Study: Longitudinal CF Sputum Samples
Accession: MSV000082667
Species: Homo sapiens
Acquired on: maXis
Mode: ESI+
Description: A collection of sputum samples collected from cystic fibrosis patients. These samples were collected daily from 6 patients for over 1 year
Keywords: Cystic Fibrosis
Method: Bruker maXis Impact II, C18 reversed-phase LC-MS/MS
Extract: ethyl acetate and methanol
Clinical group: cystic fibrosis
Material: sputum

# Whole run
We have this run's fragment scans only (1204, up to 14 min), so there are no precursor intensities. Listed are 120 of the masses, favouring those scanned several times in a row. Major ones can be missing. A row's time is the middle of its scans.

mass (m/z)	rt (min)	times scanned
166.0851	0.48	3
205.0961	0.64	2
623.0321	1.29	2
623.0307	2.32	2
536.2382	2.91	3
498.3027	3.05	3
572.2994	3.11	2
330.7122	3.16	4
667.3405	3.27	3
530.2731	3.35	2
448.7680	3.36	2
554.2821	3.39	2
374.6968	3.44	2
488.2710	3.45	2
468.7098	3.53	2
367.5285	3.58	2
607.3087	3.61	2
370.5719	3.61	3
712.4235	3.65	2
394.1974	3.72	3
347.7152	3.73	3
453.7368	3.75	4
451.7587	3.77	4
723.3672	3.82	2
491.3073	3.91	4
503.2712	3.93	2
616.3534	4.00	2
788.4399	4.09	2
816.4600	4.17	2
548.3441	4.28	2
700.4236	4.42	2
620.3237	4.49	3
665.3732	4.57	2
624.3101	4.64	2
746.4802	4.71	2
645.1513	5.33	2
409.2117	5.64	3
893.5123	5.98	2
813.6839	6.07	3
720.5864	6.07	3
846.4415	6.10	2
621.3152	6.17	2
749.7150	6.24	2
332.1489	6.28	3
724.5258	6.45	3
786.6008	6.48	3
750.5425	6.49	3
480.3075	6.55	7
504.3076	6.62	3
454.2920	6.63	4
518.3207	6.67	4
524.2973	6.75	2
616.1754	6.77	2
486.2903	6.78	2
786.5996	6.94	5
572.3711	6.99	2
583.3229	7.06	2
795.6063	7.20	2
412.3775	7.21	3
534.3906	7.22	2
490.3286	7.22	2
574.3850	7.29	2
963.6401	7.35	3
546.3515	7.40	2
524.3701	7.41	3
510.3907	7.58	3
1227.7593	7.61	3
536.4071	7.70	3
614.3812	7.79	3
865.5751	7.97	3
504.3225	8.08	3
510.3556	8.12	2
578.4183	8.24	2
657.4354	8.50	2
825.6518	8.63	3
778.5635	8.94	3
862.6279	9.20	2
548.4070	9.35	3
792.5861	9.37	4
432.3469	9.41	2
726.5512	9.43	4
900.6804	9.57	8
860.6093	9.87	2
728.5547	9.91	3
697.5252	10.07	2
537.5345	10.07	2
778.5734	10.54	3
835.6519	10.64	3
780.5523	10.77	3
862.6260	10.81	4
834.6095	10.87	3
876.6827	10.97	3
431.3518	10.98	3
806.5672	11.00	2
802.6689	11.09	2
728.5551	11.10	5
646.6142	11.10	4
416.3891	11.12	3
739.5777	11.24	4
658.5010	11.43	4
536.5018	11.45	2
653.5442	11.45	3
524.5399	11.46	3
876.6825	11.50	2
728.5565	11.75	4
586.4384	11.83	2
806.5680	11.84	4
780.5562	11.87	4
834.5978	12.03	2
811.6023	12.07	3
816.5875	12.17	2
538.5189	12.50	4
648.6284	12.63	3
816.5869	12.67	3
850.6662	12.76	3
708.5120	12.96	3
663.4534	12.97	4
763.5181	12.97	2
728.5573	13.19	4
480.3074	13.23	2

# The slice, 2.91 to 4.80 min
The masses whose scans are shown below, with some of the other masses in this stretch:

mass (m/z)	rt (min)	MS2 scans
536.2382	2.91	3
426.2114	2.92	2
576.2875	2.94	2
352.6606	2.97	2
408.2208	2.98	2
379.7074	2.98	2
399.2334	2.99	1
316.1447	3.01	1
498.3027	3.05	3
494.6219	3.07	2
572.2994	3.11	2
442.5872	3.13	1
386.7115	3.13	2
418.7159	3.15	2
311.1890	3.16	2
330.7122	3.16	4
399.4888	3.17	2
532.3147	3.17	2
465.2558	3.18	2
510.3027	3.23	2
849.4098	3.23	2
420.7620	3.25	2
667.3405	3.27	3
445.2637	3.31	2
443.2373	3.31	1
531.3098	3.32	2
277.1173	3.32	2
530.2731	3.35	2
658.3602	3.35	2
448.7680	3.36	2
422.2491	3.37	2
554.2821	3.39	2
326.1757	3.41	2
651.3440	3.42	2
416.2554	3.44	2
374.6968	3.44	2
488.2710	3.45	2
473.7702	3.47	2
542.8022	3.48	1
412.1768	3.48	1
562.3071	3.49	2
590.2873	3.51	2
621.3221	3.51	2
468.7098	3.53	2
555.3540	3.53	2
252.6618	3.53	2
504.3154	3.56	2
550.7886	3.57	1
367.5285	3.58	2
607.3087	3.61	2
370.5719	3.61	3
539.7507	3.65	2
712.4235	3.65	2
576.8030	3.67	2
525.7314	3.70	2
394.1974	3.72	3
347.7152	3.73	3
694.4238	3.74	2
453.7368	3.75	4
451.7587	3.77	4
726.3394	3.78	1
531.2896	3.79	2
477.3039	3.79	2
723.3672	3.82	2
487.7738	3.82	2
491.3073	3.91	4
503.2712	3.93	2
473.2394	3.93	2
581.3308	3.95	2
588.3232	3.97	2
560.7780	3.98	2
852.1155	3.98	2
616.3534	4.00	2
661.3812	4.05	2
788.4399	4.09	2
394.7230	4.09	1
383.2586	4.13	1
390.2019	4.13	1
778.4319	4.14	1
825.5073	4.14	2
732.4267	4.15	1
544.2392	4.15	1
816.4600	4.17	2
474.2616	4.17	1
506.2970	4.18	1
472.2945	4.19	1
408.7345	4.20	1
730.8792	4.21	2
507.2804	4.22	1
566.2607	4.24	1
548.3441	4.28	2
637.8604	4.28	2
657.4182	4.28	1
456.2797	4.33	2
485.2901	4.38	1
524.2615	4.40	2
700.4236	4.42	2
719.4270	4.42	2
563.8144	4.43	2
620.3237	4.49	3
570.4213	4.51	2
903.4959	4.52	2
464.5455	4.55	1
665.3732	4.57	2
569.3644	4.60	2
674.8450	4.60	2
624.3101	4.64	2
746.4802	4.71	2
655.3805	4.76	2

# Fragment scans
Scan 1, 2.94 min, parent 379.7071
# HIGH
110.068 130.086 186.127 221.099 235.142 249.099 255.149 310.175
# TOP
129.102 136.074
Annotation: Small ions: 130.086 C6H12NO2+. No confident formula. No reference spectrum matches.

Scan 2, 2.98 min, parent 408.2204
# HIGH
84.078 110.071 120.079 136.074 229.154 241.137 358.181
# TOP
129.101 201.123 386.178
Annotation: No confident formula. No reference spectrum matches.

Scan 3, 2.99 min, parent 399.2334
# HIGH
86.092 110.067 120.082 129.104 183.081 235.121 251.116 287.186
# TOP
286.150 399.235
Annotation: No confident formula. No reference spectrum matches.

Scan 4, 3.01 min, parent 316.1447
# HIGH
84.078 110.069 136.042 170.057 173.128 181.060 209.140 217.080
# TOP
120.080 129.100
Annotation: Small ions: 173.128 C8H17N2O2+, 120.080 C8H10N+. Often a marker: 120.080 (phenylalanine immonium); isomers are possible. No confident formula. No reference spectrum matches.

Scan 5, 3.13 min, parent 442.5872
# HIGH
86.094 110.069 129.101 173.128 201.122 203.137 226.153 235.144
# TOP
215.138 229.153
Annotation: Small ions: 173.128 C8H17N2O2+. No confident formula. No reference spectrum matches.

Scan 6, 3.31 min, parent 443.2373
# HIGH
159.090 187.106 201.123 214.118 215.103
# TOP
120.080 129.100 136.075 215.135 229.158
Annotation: Small ions: 136.075 C8H10NO+, 120.080 C8H10N+. Often a marker: 136.075 (tyrosine immonium), 120.080 (phenylalanine immonium); isomers are possible. No confident formula. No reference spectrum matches.

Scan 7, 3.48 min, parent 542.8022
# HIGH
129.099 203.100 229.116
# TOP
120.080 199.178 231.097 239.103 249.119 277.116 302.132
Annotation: Small ions: 120.080 C8H10N+. Often a marker: 120.080 (phenylalanine immonium); isomers are possible. No confident formula. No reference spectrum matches.

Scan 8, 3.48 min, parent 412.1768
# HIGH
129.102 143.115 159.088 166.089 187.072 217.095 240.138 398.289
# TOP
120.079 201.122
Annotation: Small ions: 129.102 C6H13N2O+. No confident formula. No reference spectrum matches.

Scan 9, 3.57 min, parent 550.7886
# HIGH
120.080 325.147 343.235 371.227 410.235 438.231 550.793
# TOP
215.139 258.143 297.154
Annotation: Small ions: 120.080 C8H10N+. Often a marker: 120.080 (phenylalanine immonium); isomers are possible. No confident formula. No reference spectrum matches.

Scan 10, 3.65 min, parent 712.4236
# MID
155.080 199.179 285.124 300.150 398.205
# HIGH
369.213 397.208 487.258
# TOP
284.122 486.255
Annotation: Fragment formulas: 199.179 C11H23N2O+, 155.080 C7H11N2O2+. Likely formula C33H57N7O10 ([M+H]+, ion C33H58N7O10+). Class: Carboxylic acids and derivatives.

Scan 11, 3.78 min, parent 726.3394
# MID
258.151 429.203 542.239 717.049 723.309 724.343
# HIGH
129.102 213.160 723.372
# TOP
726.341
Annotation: Small ions: 129.102 C6H13N2O+. No confident formula. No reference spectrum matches.

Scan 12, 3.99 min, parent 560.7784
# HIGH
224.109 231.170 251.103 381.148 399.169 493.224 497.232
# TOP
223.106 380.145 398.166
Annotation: No confident formula. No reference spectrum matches.

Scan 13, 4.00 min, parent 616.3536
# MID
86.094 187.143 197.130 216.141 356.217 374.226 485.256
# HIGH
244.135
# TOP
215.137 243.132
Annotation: Peaks explained: 243.132 C11H19N2O4+, 215.137 C10H19N2O3+. Likely formula C28H49N5O10 ([M+H]+, ion C28H50N5O10+).

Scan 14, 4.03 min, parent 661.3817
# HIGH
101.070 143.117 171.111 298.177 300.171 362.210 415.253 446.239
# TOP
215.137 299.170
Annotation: Small ions: 171.111 C8H15N2O2+, 143.117 C7H15N2O+, 101.070 C4H9N2O+. No confident formula. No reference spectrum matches.

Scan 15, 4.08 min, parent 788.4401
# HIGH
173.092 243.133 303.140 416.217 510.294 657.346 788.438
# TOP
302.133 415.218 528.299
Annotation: Fragments: 416.217 C23H26N7O+, 303.140 C10H19N6O5+, 173.092 C7H13N2O3+. Likely formula C35H61N7O13 ([M+H]+, ion C35H62N7O13+).

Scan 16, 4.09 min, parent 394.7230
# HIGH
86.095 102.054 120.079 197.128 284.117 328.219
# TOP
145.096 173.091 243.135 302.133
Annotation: Small ions: 173.091 C7H13N2O3+, 145.096 C6H13N2O2+. No confident formula. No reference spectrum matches.

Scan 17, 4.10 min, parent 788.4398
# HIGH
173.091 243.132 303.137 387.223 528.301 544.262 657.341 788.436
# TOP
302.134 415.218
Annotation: Likely formula C35H61N7O13 ([M+H]+, ion C35H62N7O13+). This scan alone may not settle the call.

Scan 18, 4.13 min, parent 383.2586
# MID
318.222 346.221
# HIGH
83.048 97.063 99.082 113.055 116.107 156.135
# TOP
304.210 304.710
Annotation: Small ions: 83.048 C5H7O+. No confident formula. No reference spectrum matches.

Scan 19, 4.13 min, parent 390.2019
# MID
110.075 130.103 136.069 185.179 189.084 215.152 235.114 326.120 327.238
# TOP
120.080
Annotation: Best ion formula, uncertain: C20H28N3O5+.
Ranked candidates for C20H29N3O6 [M+H-H2O]+:
Phe-Glu-Ile, CCC(C)C(NC(=O)C(CCC(=O)O)NC(=O)C(N)Cc1ccccc1)C(=O)O: 16%
not listed: 84%

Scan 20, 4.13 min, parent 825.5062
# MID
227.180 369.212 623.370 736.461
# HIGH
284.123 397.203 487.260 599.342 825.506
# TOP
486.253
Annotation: Fragment formulas: 486.253 C21H36N5O8+, 397.203 C17H33O10+. Best ion formula, uncertain: C39H69N8O11+.

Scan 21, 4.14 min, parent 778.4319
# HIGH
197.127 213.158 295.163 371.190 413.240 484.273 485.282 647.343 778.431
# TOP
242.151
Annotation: Likely formula C37H59N7O11 ([M+H]+, ion C37H60N7O11+). This scan alone may not settle the call.

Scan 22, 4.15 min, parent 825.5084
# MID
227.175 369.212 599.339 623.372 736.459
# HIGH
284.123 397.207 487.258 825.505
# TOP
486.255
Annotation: Fragments: 623.372 C30H51N6O8+, 599.339 C31H51O11+. Best ion formula, uncertain: C39H69N8O11+.

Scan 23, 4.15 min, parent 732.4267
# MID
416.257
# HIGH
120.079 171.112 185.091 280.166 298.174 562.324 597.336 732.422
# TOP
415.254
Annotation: Likely formula C36H57N7O9 ([M+H]+, ion C36H58N7O9+).

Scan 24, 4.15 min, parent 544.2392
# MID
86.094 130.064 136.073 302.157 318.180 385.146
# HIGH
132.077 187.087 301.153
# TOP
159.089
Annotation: Assigned product ions: 301.153 C17H21N2O3+, 130.064 C9H8N+. Likely formula C26H33N5O8 ([M+H]+, ion C26H34N5O8+).

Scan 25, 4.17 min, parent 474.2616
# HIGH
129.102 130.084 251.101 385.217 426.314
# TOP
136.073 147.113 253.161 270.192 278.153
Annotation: No confident formula. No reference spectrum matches.

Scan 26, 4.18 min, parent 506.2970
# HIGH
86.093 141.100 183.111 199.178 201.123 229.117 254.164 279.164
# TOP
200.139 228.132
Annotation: Assigned product ions: 228.132 C10H18N3O3+, 183.111 C9H15N2O2+. Best ion formula, uncertain: C25H40N5O6+.

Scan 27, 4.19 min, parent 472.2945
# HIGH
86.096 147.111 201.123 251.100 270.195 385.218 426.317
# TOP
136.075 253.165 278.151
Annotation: Small ions: 136.075 C8H10NO+, 86.096 C5H12N+. Often a marker: 136.075 (tyrosine immonium), 86.096 (leucine or isoleucine immonium); isomers are possible. No confident formula. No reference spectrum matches.

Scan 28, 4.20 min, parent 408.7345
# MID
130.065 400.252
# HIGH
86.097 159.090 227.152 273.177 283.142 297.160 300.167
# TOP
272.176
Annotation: Small ions: 130.065 C9H8N+. No confident formula. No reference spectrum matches.

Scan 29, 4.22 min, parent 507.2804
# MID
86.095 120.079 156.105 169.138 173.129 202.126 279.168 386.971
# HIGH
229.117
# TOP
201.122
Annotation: Peaks explained: 229.117 C10H17N2O4+, 201.122 C9H17N2O3+. Tentatively CC(C)CC(NC(=O)C(NC(=O)C(N)CCC(=O)O)C(C)C)C(=O)NC(Cc1ccccc1)C(=O)O or a related isomer (C25H38N4O7, [M+H]+).

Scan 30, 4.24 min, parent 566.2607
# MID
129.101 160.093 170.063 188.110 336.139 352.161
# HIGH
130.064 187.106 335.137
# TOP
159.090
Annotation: Fragment formulas: 335.137 C20H19N2O3+, 187.106 C8H15N2O3+. Likely formula C29H35N5O7 ([M+H]+, ion C29H36N5O7+).

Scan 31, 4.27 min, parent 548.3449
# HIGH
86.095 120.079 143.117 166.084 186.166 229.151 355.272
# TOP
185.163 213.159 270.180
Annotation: Fragments: 355.272 C23H35N2O+, 270.180 C13H24N3O3+, 213.159 C11H21N2O2+, 185.163 C10H21N2O+. Likely formula C28H45N5O6 ([M+H]+, ion C28H46N5O6+). Class: Polypeptides.

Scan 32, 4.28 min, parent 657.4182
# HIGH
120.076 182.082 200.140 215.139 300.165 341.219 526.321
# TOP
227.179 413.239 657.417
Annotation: Best ion formula, uncertain: C31H57N6O9+. This scan alone may not settle the call.

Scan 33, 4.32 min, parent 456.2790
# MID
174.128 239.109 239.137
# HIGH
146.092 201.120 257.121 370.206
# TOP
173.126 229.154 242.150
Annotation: No confident formula. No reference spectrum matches.

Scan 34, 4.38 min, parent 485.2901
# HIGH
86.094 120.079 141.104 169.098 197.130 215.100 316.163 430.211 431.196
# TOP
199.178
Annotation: No confident formula. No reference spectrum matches.

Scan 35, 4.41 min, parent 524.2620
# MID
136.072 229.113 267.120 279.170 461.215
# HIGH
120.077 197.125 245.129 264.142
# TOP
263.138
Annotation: Best ion formula, uncertain: C30H38NO7+. This scan alone may not settle the call.

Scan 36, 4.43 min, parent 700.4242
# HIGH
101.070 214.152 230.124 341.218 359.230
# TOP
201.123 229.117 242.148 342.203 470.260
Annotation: Fragments: 359.230 C21H31N2O3+, 242.148 C11H20N3O3+, 230.124 C8H16N5O3+, 101.070 C4H9N2O+. Ion formula C32H58N7O10+; adduct and structure open.

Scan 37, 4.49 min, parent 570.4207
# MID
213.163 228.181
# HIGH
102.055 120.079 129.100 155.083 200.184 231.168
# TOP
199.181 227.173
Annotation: Best ion formula, uncertain: C29H56N5O6+. This scan alone may not settle the call.
Ranked candidates for C29H55N5O6 [M+H]+:
CC(C)CC(N)C(=O)NC(C(=O)NC(CC(C)C)C(=O)NC(CC(C)C)C(=O)NC(CC(C)C)C(=O)O)C(C)C: 9%
CCC(C)C(N)C(=O)NC(C(=O)NC(C(=O)NC(C(=O)NC(C(=O)O)C(C)C)C(C)CC)C(C)CC)C(C)CC: 5%
CCC(C)C(N)C(=O)NC(C(=O)NC(C(=O)NC(C(=O)NC(C(=O)O)C(C)CC)C(C)CC)C(C)CC)C(C)C: 4%
CCC(C)C(NC(=O)C(N)CC(C)C)C(=O)NC(C(=O)NC(C(=O)NC(C(=O)O)C(C)C)C(C)CC)C(C)CC (in silico): 3%
not listed: 79%

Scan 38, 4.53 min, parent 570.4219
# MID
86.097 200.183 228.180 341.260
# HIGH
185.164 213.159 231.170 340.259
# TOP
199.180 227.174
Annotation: Assigned product ions: 227.174 C12H23N2O2+, 199.180 C11H23N2O+, 185.164 C10H21N2O+. Likely formula C29H55N5O6 ([M+H]+, ion C29H56N5O6+).

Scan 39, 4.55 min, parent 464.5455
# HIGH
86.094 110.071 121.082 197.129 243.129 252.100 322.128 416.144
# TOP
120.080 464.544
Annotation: Small ions: 120.080 C8H10N+. Often a marker: 120.080 (phenylalanine immonium); isomers are possible. No confident formula. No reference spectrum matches.

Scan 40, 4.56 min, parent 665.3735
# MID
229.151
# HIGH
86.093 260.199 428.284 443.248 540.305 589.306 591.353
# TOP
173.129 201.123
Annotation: No confident formula. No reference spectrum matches.

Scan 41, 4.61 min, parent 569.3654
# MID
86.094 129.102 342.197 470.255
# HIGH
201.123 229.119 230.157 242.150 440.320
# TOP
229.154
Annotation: Mass differences fit C5H7NO3 to 440.320. Best ion formula, uncertain: C27H49N6O7+. This scan alone may not settle the call.

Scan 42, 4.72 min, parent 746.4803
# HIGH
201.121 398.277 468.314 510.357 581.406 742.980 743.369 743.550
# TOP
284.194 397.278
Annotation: Best ion formula, uncertain: C38H64N7O8+.
Ranked candidates for C38H63N7O8 [M+H]+:
CCC(C)C(NC(=O)C(CC(C)C)NC(=O)C(NC(=O)C(CC(C)C)NC(=O)C(C)N)C(C)C)C(=O)NC(C)C(=O)NC(Cc1ccccc1)C(=O)O: 14%
not listed: 86%

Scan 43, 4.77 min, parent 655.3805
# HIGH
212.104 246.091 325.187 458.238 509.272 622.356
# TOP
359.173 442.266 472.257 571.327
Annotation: No confident formula. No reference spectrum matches.

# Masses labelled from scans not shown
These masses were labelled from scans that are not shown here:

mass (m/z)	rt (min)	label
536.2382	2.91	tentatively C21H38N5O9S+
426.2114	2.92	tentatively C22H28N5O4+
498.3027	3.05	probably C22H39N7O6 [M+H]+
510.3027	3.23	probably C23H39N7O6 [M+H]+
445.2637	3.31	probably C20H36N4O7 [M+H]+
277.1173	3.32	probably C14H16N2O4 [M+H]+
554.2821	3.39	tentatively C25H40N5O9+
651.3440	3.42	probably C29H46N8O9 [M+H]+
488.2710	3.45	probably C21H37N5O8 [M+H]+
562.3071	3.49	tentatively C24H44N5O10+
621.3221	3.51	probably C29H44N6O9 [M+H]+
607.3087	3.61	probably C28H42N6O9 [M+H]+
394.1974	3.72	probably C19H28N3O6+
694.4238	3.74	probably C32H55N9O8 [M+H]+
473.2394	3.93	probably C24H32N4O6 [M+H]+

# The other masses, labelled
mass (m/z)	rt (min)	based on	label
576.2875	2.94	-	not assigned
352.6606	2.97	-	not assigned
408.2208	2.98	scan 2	not assigned
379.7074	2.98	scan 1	not assigned
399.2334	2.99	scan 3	not assigned
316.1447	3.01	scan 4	not assigned
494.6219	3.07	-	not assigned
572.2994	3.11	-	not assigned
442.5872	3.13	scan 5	not assigned
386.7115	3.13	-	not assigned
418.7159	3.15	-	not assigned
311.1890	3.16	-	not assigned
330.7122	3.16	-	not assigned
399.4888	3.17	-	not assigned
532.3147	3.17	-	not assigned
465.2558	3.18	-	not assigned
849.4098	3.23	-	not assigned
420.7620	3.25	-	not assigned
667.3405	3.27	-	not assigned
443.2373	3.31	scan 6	not assigned
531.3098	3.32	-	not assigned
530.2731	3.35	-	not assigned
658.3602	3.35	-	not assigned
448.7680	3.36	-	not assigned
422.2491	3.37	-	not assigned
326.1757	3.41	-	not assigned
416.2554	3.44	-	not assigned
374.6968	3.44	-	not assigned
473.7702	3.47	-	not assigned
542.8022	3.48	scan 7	not assigned
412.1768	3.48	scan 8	not assigned
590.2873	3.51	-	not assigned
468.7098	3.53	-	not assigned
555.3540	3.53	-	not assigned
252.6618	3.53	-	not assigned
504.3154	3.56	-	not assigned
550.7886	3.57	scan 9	not assigned
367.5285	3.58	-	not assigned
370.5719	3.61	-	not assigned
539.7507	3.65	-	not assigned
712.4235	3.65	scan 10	probably C33H57N7O10 [M+H]+
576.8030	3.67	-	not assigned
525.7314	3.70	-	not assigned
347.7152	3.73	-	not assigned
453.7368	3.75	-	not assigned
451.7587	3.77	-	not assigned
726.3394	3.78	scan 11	not assigned
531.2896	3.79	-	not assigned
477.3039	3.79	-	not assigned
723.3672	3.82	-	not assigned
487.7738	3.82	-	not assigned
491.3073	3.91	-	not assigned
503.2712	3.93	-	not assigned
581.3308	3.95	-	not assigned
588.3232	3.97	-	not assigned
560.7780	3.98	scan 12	not assigned
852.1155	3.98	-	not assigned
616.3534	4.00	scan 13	probably C28H49N5O10 [M+H]+
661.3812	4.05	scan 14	not assigned
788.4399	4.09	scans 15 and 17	probably C35H61N7O13 [M+H]+
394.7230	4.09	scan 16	not assigned
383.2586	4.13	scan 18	not assigned
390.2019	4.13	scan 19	tentatively C20H28N3O5+
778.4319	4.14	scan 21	probably C37H59N7O11 [M+H]+
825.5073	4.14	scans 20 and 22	tentatively C39H69N8O11+
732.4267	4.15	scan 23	probably C36H57N7O9 [M+H]+
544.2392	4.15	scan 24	probably C26H33N5O8 [M+H]+
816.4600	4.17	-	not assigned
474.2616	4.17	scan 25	not assigned
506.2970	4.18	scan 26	tentatively C25H40N5O6+
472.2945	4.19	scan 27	not assigned
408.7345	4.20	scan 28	not assigned
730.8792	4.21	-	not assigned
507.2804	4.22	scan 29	tentatively CC(C)CC(NC(=O)C(NC(=O)C(N)CCC(=O)O)C(C)C)C(=O)NC(Cc1ccccc1)C(=O)O or an isomer, C25H38N4O7 [M+H]+
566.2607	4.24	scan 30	probably C29H35N5O7 [M+H]+
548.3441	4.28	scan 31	probably C28H45N5O6 [M+H]+
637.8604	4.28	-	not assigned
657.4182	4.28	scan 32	tentatively C31H57N6O9+
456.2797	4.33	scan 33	not assigned
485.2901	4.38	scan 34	not assigned
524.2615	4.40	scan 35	tentatively C30H38NO7+
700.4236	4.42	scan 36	C32H58N7O10+
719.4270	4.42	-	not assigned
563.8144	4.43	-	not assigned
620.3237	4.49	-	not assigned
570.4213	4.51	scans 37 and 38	probably C29H55N5O6 [M+H]+
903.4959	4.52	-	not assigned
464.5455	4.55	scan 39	not assigned
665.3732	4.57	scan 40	not assigned
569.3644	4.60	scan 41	tentatively C27H49N6O7+
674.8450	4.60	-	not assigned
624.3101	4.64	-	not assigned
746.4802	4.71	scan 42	tentatively C38H64N7O8+
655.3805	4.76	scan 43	not assigned